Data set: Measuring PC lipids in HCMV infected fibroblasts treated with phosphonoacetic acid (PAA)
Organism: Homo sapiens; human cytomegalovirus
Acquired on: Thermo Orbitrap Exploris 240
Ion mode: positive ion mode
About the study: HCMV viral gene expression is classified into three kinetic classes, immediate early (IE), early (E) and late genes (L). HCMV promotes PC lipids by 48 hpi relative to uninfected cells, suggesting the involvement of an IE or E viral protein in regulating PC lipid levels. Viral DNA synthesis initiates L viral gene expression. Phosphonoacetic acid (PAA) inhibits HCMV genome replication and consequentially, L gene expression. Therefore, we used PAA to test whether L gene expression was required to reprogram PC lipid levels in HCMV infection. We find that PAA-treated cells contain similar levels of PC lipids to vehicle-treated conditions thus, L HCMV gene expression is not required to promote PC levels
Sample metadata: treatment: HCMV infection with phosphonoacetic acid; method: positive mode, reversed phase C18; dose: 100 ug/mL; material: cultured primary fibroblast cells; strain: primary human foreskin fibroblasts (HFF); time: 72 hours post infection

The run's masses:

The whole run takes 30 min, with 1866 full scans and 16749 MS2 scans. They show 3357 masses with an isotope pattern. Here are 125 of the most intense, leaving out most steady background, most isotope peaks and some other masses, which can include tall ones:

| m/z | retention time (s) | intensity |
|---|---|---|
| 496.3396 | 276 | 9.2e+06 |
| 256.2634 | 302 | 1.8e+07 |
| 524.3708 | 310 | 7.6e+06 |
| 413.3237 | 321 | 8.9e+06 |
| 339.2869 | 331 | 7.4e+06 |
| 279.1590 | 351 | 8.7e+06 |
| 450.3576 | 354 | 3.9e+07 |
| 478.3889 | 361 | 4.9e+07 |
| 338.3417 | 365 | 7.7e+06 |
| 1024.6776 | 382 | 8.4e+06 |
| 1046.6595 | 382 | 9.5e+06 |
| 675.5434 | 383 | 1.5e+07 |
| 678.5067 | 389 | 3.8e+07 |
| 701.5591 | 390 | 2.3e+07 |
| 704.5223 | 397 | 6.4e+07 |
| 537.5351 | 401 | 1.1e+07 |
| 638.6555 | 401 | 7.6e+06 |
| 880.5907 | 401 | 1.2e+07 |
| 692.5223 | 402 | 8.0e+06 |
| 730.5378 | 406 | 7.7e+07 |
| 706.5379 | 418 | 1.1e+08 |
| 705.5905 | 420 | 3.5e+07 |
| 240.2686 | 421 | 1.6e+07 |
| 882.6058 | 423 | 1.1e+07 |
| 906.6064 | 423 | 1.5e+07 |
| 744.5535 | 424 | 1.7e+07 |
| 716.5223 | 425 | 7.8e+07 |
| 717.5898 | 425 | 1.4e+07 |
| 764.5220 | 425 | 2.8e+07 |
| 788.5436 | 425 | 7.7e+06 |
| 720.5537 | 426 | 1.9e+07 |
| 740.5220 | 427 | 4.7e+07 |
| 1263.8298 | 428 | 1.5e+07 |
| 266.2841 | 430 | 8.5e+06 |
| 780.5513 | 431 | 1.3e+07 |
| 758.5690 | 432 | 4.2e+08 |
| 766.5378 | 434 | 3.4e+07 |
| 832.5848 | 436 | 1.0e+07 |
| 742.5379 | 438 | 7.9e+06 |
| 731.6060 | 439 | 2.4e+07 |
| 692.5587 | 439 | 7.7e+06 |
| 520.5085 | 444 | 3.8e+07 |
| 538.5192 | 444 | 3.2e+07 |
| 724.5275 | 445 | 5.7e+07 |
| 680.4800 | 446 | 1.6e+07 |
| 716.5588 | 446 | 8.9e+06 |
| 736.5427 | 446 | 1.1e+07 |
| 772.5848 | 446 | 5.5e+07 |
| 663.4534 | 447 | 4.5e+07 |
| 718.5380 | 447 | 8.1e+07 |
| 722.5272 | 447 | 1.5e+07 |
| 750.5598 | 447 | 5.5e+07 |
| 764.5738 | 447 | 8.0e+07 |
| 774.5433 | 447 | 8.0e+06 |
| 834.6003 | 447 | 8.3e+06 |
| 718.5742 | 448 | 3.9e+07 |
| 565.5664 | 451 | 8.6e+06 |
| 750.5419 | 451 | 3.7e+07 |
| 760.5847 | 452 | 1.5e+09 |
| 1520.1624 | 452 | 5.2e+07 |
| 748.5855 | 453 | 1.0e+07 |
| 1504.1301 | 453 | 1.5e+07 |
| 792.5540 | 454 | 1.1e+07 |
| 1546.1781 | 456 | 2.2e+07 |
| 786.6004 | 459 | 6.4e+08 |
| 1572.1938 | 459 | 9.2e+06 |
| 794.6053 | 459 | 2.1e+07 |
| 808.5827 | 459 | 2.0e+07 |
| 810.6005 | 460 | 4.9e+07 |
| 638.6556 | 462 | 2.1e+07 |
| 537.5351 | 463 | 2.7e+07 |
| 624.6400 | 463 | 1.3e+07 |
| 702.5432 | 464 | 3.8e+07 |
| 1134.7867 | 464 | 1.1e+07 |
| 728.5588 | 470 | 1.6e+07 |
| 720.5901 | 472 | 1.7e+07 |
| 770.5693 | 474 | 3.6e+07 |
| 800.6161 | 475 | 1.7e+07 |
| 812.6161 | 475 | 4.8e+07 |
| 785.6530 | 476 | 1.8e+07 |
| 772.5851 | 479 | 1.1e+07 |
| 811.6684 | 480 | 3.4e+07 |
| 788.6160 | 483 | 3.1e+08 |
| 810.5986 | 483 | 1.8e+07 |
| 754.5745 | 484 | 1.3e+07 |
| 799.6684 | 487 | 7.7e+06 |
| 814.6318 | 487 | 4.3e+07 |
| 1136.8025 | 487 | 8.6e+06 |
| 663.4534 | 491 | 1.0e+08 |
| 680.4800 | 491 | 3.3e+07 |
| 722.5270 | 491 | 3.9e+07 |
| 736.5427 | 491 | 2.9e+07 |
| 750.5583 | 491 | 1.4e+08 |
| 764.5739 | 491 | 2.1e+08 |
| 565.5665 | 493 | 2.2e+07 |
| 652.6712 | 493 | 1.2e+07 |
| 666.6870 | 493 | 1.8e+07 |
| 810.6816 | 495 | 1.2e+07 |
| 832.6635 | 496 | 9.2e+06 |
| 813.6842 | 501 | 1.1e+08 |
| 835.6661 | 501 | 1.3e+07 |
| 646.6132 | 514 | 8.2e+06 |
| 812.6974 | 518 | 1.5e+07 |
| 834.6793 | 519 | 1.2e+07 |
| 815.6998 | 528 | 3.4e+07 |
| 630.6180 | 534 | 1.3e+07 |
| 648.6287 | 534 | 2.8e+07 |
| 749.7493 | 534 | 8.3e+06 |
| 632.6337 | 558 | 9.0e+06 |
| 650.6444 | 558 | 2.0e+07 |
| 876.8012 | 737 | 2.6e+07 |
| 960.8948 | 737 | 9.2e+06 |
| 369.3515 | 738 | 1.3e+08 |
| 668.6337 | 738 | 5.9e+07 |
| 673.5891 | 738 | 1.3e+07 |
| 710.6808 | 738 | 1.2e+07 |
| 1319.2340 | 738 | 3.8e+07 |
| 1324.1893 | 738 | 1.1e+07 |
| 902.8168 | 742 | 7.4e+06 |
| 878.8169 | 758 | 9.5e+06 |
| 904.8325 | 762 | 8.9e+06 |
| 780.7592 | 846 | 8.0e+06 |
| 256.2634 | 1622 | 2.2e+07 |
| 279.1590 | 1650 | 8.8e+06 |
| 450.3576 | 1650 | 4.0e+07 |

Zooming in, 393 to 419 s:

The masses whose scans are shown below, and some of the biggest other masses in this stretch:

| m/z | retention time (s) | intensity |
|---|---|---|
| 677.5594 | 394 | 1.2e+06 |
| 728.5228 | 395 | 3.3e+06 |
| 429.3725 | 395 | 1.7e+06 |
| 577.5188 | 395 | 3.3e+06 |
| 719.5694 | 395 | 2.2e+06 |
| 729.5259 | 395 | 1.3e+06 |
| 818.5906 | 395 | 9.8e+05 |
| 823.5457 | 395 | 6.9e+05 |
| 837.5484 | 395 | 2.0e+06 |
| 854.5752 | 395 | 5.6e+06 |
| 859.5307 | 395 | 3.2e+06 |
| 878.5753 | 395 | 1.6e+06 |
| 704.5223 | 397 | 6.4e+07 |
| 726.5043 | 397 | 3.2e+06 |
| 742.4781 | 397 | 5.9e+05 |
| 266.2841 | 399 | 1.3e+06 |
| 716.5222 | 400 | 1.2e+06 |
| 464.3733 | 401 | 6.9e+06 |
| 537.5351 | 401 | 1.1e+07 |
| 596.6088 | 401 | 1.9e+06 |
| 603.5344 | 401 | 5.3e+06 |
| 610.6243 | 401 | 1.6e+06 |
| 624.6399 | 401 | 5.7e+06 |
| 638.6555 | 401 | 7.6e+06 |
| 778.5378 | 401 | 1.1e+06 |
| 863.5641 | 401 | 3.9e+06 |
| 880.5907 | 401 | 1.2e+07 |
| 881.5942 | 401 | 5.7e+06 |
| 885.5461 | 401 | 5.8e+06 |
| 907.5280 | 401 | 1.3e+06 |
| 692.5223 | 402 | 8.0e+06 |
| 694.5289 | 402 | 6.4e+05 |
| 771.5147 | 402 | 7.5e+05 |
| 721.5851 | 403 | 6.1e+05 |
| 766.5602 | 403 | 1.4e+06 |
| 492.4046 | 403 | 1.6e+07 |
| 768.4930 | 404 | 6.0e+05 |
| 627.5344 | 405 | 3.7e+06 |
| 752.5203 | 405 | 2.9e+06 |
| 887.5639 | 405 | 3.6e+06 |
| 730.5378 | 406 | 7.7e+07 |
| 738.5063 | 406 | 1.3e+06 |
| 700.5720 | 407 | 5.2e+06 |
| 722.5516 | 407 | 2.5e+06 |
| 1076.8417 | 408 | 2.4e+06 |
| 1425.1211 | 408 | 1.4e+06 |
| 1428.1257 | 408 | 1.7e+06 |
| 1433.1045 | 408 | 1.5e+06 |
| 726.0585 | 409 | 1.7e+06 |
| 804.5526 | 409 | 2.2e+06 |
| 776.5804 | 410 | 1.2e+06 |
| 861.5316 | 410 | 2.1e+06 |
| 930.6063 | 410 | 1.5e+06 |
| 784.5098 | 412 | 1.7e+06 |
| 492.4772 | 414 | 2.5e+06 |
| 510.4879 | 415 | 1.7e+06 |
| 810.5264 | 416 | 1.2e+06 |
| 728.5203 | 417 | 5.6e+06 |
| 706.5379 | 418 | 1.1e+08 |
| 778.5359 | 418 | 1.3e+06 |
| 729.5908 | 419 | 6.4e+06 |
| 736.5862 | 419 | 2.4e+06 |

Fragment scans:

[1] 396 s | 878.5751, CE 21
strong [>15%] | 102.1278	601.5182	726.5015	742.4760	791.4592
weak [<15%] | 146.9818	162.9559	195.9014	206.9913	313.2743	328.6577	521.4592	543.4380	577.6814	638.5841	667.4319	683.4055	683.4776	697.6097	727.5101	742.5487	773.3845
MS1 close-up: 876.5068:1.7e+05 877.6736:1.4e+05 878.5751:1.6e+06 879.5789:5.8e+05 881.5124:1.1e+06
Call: Likely formula C45H81O13P ([M+NH4]+, ion C45H85NO13P+). Likely class: Glycerophospholipids.
Assigned peaks: 742.4760 C40H71O10P+• | 727.5101 C37H76O11P+ | 601.5182 C39H69O4+ | 313.2743 C19H37O3+

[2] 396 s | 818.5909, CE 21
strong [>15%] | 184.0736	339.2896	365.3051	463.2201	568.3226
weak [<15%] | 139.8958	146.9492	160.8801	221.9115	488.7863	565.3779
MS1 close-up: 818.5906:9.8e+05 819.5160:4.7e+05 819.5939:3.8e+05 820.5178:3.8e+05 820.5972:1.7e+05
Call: Composition C44H85NO10P+; not identified further. Likely class: Glycerophospholipids. A better scan would help confirm this.
Assigned peaks: 365.3051 C23H41O3+ | 339.2896 C21H39O3+ | 184.0736 C5H15NO4P+

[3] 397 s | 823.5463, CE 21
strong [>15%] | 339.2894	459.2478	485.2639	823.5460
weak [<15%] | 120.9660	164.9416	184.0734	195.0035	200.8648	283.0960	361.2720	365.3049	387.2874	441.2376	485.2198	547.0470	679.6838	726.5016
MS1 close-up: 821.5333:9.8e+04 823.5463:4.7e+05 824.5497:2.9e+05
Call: Tentative composition C44H81NaO10P+.
Assigned peaks: 823.5460 C44H81NaO10P+ (precursor) | 485.2639 C23H43NaO7P+ | 459.2478 C21H41NaO7P+ | 441.2376 C21H39NaO6P+ | 387.2874 C23H40NaO3+ | 365.3049 C23H41O3+ | 361.2720 C21H38NaO3+ | 339.2894 C21H39O3+ | 195.0035 C3H9NaO6P+

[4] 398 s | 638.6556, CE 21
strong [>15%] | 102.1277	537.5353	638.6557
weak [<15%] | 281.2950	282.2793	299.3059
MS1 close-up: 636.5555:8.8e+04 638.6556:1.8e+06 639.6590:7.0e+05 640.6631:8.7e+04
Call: Ranked ion formulas (unconfirmed): C40H84N3O2+ 0.70. If C40H84N3O2+: assigned ions: 537.5353 C34H69N2O2+, 299.3059 C18H39N2O+, 282.2793 C18H36NO+, 102.1277 C6H16N+.

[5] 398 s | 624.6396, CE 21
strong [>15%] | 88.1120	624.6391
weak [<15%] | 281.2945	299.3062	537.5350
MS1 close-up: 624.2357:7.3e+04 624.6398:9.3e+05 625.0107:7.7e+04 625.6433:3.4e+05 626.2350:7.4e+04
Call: Ranked ion formulas (unconfirmed): C39H82N3O2+ 0.48.

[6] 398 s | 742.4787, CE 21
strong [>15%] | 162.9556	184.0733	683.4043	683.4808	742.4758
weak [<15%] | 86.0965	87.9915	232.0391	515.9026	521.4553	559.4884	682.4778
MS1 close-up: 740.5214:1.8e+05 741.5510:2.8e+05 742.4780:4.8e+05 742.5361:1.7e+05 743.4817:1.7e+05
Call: Probably PC 30:1, C38H74NO8P, as [M+K]+. This ion alone may not settle the call.
Assigned peaks: 742.4758 C38H74KNO8P+ (precursor) | 683.4043 C35H65KO8P+ loss of C3H9N | 521.4553 C33H61O4+ | 162.9556 C2H5KO4P+ | 86.0965 C5H12N+

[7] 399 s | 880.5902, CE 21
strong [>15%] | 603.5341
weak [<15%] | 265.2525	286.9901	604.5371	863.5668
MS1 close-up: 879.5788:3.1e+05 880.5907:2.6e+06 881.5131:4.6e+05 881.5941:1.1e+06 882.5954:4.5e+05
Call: Lipid: PI 36:2 (C45H83O13P, [M+NH4]+). Only the total of carbons and double bonds is known.
Assigned peaks: 603.5341 C39H71O4+

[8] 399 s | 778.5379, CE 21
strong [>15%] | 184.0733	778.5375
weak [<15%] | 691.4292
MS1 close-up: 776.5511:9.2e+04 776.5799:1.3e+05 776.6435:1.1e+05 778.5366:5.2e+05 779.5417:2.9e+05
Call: Likely formula C44H76NO8P ([M+H]+, ion C44H77NO8P+). Likely class: Glycerophospholipids.
Assigned peaks: 778.5375 C44H77NO8P+ (precursor) | 184.0733 C5H15NO4P+

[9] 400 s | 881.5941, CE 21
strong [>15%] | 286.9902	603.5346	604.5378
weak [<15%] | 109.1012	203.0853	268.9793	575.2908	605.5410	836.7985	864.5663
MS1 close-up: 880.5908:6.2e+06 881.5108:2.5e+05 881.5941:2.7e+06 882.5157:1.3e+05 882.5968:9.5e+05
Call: Tentative composition C45H87NO13P+. The selected precursor is its M+1 isotope peak.

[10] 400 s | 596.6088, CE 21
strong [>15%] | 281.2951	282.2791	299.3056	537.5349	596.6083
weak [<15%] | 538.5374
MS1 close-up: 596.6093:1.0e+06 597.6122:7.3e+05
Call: Ranked ion formulas (unconfirmed): C37H78N3O2+ 0.47. Neutral losses: C3H9N to 537.5349.

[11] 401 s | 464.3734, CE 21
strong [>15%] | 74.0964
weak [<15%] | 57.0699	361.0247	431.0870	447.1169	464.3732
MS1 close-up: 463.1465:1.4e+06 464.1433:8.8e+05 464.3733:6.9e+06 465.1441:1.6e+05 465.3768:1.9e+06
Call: Tentative composition C28H50NO4+. Likely class: Steroids and steroid derivatives.
Assigned peaks: 464.3732 C28H50NO4+ (precursor) | 74.0964 C4H12N+

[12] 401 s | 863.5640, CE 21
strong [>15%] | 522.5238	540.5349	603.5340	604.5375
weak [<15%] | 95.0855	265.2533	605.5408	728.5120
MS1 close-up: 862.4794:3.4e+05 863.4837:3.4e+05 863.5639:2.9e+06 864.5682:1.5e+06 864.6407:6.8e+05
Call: Comes out with scan 7, and together they fit one molecule, C45H83O13P, as [M+NH4]+ there and [M+H]+ here. The ion is then C45H84O13P+.

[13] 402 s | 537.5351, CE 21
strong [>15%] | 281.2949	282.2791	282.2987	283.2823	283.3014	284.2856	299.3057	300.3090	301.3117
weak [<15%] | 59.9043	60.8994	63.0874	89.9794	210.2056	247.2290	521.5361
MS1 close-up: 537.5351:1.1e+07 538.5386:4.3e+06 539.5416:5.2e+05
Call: Composition C34H69N2O2+; not identified further. A better scan would help confirm this. Some main peaks are unassigned, so the spectrum may be mixed.

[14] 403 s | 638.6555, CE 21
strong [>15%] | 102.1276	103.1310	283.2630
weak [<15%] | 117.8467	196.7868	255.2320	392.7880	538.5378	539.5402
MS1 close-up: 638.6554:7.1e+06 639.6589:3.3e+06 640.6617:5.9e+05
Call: Ranked ion formulas (unconfirmed): C40H84N3O2+ 0.15.

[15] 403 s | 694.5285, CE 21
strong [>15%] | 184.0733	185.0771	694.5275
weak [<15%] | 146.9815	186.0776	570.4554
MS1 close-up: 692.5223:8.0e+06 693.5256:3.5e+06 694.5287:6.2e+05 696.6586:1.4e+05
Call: [M+H]+ of PC 29:0, C37H74NO8P. The selected precursor is its M+2 isotope peak.

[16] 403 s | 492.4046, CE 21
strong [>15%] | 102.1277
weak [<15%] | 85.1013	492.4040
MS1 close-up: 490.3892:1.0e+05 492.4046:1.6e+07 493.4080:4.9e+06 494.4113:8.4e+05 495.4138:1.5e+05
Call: Tentatively CCCCCCNC(=O)CCC(C)C1CCC2C3C(O)CC4CC(O)CCC4(C)C3CC(O)C12C (C30H53NO4, [M+H]+).
Structure candidates for C30H53NO4 [M+H]+, most likely first: CCCCCCNC(=O)CCC(C)C1CCC2C3C(O)CC4CC(O)CCC4(C)C3CC(O)C12C (0.51) | CCCCCCNC(=O)CCC(C)C1CCC2C3C(O)C(O)C4CC(O)CCC4(C)C3CCC12C (in silico) (0.04) | not listed (0.45)
Assigned peaks: 492.4040 C30H54NO4+ (precursor) | 102.1277 C6H16N+ | 85.1013 C6H13+

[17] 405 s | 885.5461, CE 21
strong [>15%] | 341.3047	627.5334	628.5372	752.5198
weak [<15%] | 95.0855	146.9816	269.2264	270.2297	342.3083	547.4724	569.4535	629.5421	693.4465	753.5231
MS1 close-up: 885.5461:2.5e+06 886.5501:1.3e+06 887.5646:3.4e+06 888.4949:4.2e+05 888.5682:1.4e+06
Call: Appears at about the same time as scan 7, and together they fit one molecule, C45H83O13P, as [M+NH4]+ there and [M+Na]+ here. So this ion is probably C45H83NaO13P+.

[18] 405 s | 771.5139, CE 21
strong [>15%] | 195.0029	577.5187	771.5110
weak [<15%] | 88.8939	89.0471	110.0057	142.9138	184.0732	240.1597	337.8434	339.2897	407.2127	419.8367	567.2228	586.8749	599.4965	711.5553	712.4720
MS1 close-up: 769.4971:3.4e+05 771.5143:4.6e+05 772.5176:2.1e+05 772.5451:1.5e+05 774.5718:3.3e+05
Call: Tentative composition C40H77NaO10P+.
Assigned peaks: 771.5110 C40H77NaO10P+ (precursor) | 577.5187 C37H69O4+ | 195.0029 C3H9NaO6P+

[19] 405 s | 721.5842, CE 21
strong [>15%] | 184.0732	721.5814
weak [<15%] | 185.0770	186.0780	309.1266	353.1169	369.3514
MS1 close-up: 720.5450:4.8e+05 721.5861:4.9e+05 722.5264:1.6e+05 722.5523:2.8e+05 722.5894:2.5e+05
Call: Likely formula C39H81N2O7P ([M+H]+, ion C39H82N2O7P+).
Assigned peaks: 721.5814 C39H82N2O7P+ (precursor) | 369.3514 C27H45+ | 184.0732 C5H15NO4P+

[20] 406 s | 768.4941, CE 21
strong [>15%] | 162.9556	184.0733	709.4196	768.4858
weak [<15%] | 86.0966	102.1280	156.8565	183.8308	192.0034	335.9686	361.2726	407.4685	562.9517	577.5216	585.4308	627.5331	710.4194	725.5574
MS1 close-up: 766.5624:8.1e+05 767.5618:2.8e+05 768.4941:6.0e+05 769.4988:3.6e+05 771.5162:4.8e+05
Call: Neutral losses: C3H9N to 709.4196.

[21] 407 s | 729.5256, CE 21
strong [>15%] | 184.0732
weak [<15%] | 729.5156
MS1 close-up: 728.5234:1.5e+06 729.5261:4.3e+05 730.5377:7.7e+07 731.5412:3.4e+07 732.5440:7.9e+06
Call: Probably PC 32:3, C40H74NO8P, as [M+H]+. The selected precursor is its M+1 isotope peak.

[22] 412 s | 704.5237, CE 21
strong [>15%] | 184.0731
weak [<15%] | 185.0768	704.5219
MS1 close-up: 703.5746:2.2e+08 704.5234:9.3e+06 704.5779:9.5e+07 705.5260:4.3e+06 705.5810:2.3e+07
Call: This mass peaks at the same time as that of scan 6, and together they fit one molecule, C38H74NO8P, as [M+K]+ there and [M+H]+ here. [M+H]+ of PC 30:1, C38H74NO8P.
Assigned peaks: 704.5219 C38H75NO8P+ (precursor) | 184.0731 C5H15NO4P+

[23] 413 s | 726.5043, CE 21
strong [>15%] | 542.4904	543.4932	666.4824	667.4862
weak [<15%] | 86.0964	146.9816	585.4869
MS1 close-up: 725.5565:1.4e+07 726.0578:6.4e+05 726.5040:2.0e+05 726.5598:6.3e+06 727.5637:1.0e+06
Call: This mass peaks at the same time as that of scan 6, and the two masses fit one molecule, C38H74NO8P, as [M+K]+ there and [M+Na]+ here. Going by this scan only: Unknown. The spectrum may be mixed.

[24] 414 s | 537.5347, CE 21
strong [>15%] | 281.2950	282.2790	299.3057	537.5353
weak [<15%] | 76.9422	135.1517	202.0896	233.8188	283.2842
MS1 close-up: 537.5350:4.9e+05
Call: Likely N-[2-(hexadecanoylamino)ethyl]hexadecanamide, CCCCCCCCCCCCCCCC(=O)NCCNC(=O)CCCCCCCCCCCCCCC or a close isomer (C34H68N2O2, [M+H]+). Likely class: Fatty Acyls.
Assigned peaks: 537.5353 C34H69N2O2+ (precursor) | 299.3057 C18H39N2O+ | 282.2790 C18H36NO+ | 281.2950 C18H37N2+

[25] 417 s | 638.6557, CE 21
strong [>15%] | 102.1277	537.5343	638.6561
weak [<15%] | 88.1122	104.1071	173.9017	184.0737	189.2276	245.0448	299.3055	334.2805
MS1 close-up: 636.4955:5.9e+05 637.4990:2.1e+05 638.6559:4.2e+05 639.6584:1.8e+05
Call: Ranked ion formulas (unconfirmed): C40H84N3O2+ 0.62. If C40H84N3O2+: assigned product ions: 537.5343 C34H69N2O2+, 299.3055 C18H39N2O+, 104.1071 C5H14NO+, 102.1277 C6H16N+, 88.1122 C5H14N+.

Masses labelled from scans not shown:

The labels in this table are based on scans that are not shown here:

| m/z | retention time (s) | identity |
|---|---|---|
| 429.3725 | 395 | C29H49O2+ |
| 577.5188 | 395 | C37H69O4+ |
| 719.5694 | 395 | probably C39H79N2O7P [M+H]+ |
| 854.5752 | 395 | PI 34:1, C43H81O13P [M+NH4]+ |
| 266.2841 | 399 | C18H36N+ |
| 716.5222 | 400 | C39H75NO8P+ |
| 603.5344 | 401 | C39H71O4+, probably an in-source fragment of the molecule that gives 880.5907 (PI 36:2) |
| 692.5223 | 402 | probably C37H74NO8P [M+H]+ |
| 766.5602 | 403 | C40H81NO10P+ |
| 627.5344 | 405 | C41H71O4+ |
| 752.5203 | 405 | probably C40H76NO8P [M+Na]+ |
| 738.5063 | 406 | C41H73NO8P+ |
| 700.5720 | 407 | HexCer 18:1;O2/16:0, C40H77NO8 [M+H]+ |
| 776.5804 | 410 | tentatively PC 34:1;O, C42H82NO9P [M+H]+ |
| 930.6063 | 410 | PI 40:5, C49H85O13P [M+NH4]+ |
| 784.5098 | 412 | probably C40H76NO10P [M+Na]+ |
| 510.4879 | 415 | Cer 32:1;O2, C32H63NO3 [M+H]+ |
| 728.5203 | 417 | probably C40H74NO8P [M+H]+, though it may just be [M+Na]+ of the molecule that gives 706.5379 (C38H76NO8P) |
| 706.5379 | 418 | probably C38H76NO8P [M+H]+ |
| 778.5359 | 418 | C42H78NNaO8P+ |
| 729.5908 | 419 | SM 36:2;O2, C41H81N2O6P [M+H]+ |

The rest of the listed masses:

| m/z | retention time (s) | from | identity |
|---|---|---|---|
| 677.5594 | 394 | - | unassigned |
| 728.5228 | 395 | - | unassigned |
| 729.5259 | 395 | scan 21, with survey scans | probably an isotope peak of 728.5228 |
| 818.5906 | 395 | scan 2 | probably C44H85NO10P+ |
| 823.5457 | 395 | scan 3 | tentatively C44H81NaO10P+ |
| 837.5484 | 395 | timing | probably [M+H]+ of the molecule that gives 854.5752 (PI 34:1) |
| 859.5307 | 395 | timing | probably [M+Na]+ of the molecule that gives 854.5752 (PI 34:1) |
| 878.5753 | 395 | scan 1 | probably C45H81O13P [M+NH4]+ |
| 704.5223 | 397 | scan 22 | PC 30:1, C38H74NO8P [M+H]+ |
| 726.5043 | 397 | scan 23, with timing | probably [M+Na]+ of the molecule that gives 704.5223 (PC 30:1) |
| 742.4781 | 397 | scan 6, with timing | probably [M+K]+ of the molecule that gives 704.5223 (PC 30:1) |
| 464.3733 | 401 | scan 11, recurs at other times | tentatively C28H50NO4+ (perhaps background, or a peak's tail) |
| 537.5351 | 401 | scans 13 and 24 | likely N-[2-(hexadecanoylamino)ethyl]hexadecanamide or an isomer, C34H68N2O2 [M+H]+, usually a lab contaminant |
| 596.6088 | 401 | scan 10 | unassigned |
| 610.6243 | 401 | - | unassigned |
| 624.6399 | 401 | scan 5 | unassigned |
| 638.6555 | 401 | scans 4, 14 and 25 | unassigned |
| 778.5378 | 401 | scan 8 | probably C44H76NO8P [M+H]+ |
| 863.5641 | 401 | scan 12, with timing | probably [M+H]+ of the molecule that gives 880.5907 (PI 36:2) |
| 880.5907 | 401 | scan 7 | PI 36:2, C45H83O13P [M+NH4]+ |
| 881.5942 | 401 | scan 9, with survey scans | probably an isotope peak of 880.5907 |
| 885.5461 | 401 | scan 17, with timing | probably [M+Na]+ of the molecule that gives 880.5907 (PI 36:2) |
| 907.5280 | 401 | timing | probably [M+2Na-H]+ of the molecule that gives 880.5907 (PI 36:2) |
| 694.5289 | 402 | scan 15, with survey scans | probably an isotope peak of 692.5223 |
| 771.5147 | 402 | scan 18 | tentatively C40H77NaO10P+ |
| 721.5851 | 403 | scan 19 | probably C39H81N2O7P [M+H]+ |
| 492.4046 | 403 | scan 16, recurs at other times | tentatively CCCCCCNC(=O)CCC(C)C1CCC2C3C(O)CC4CC(O)CCC4(C)C3CC(O)C12C, C30H53NO4 [M+H]+ (perhaps background, or a peak's tail) |
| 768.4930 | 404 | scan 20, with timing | probably [M+K]+ of the molecule that gives 752.5203 (C40H76NO8P) |
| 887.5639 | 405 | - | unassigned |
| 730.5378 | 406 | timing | probably [M+H]+ of the molecule that gives 752.5203 (C40H76NO8P) |
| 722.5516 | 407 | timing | probably [M+Na]+ of the molecule that gives 700.5720 (HexCer 18:1;O2/16:0) |
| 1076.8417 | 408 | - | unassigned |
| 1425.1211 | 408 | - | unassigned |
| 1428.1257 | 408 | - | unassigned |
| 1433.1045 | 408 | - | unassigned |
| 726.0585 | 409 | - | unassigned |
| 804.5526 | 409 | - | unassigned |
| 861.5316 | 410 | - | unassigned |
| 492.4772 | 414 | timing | probably [M+H-H2O]+ of the molecule that gives 510.4879 (Cer 32:1;O2) |
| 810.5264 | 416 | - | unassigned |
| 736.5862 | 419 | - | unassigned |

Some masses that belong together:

- At 395 s, 3 masses probably come from one molecule, PI 34:1 (C43H81O13P): 854.5752 [M+NH4]+, 837.5484 [M+H]+ and 859.5307 [M+Na]+.
- At 397 s, 3 masses probably come from one molecule, PC 30:1 (C38H74NO8P): 704.5223 [M+H]+, 726.5043 [M+Na]+ and 742.4781 [M+K]+.
- At 401 s, 5 masses probably come from one molecule, PI 36:2 (C45H83O13P): 880.5907 [M+NH4]+, 863.5641 [M+H]+, 885.5461 [M+Na]+, 907.5280 [M+2Na-H]+ and 603.5344 fragment.
- At 405 s, 3 masses probably come from one molecule, C40H76NO8P: 752.5203 [M+Na]+, 730.5378 [M+H]+ and 768.4930 [M+K]+.
- At 407 s, 2 masses probably come from one molecule, HexCer 18:1;O2/16:0 (C40H77NO8): 700.5720 [M+H]+ and 722.5516 [M+Na]+.
- At 415 s, 2 masses probably come from one molecule, Cer 32:1;O2 (C32H63NO3): 510.4879 [M+H]+ and 492.4772 [M+H-H2O]+.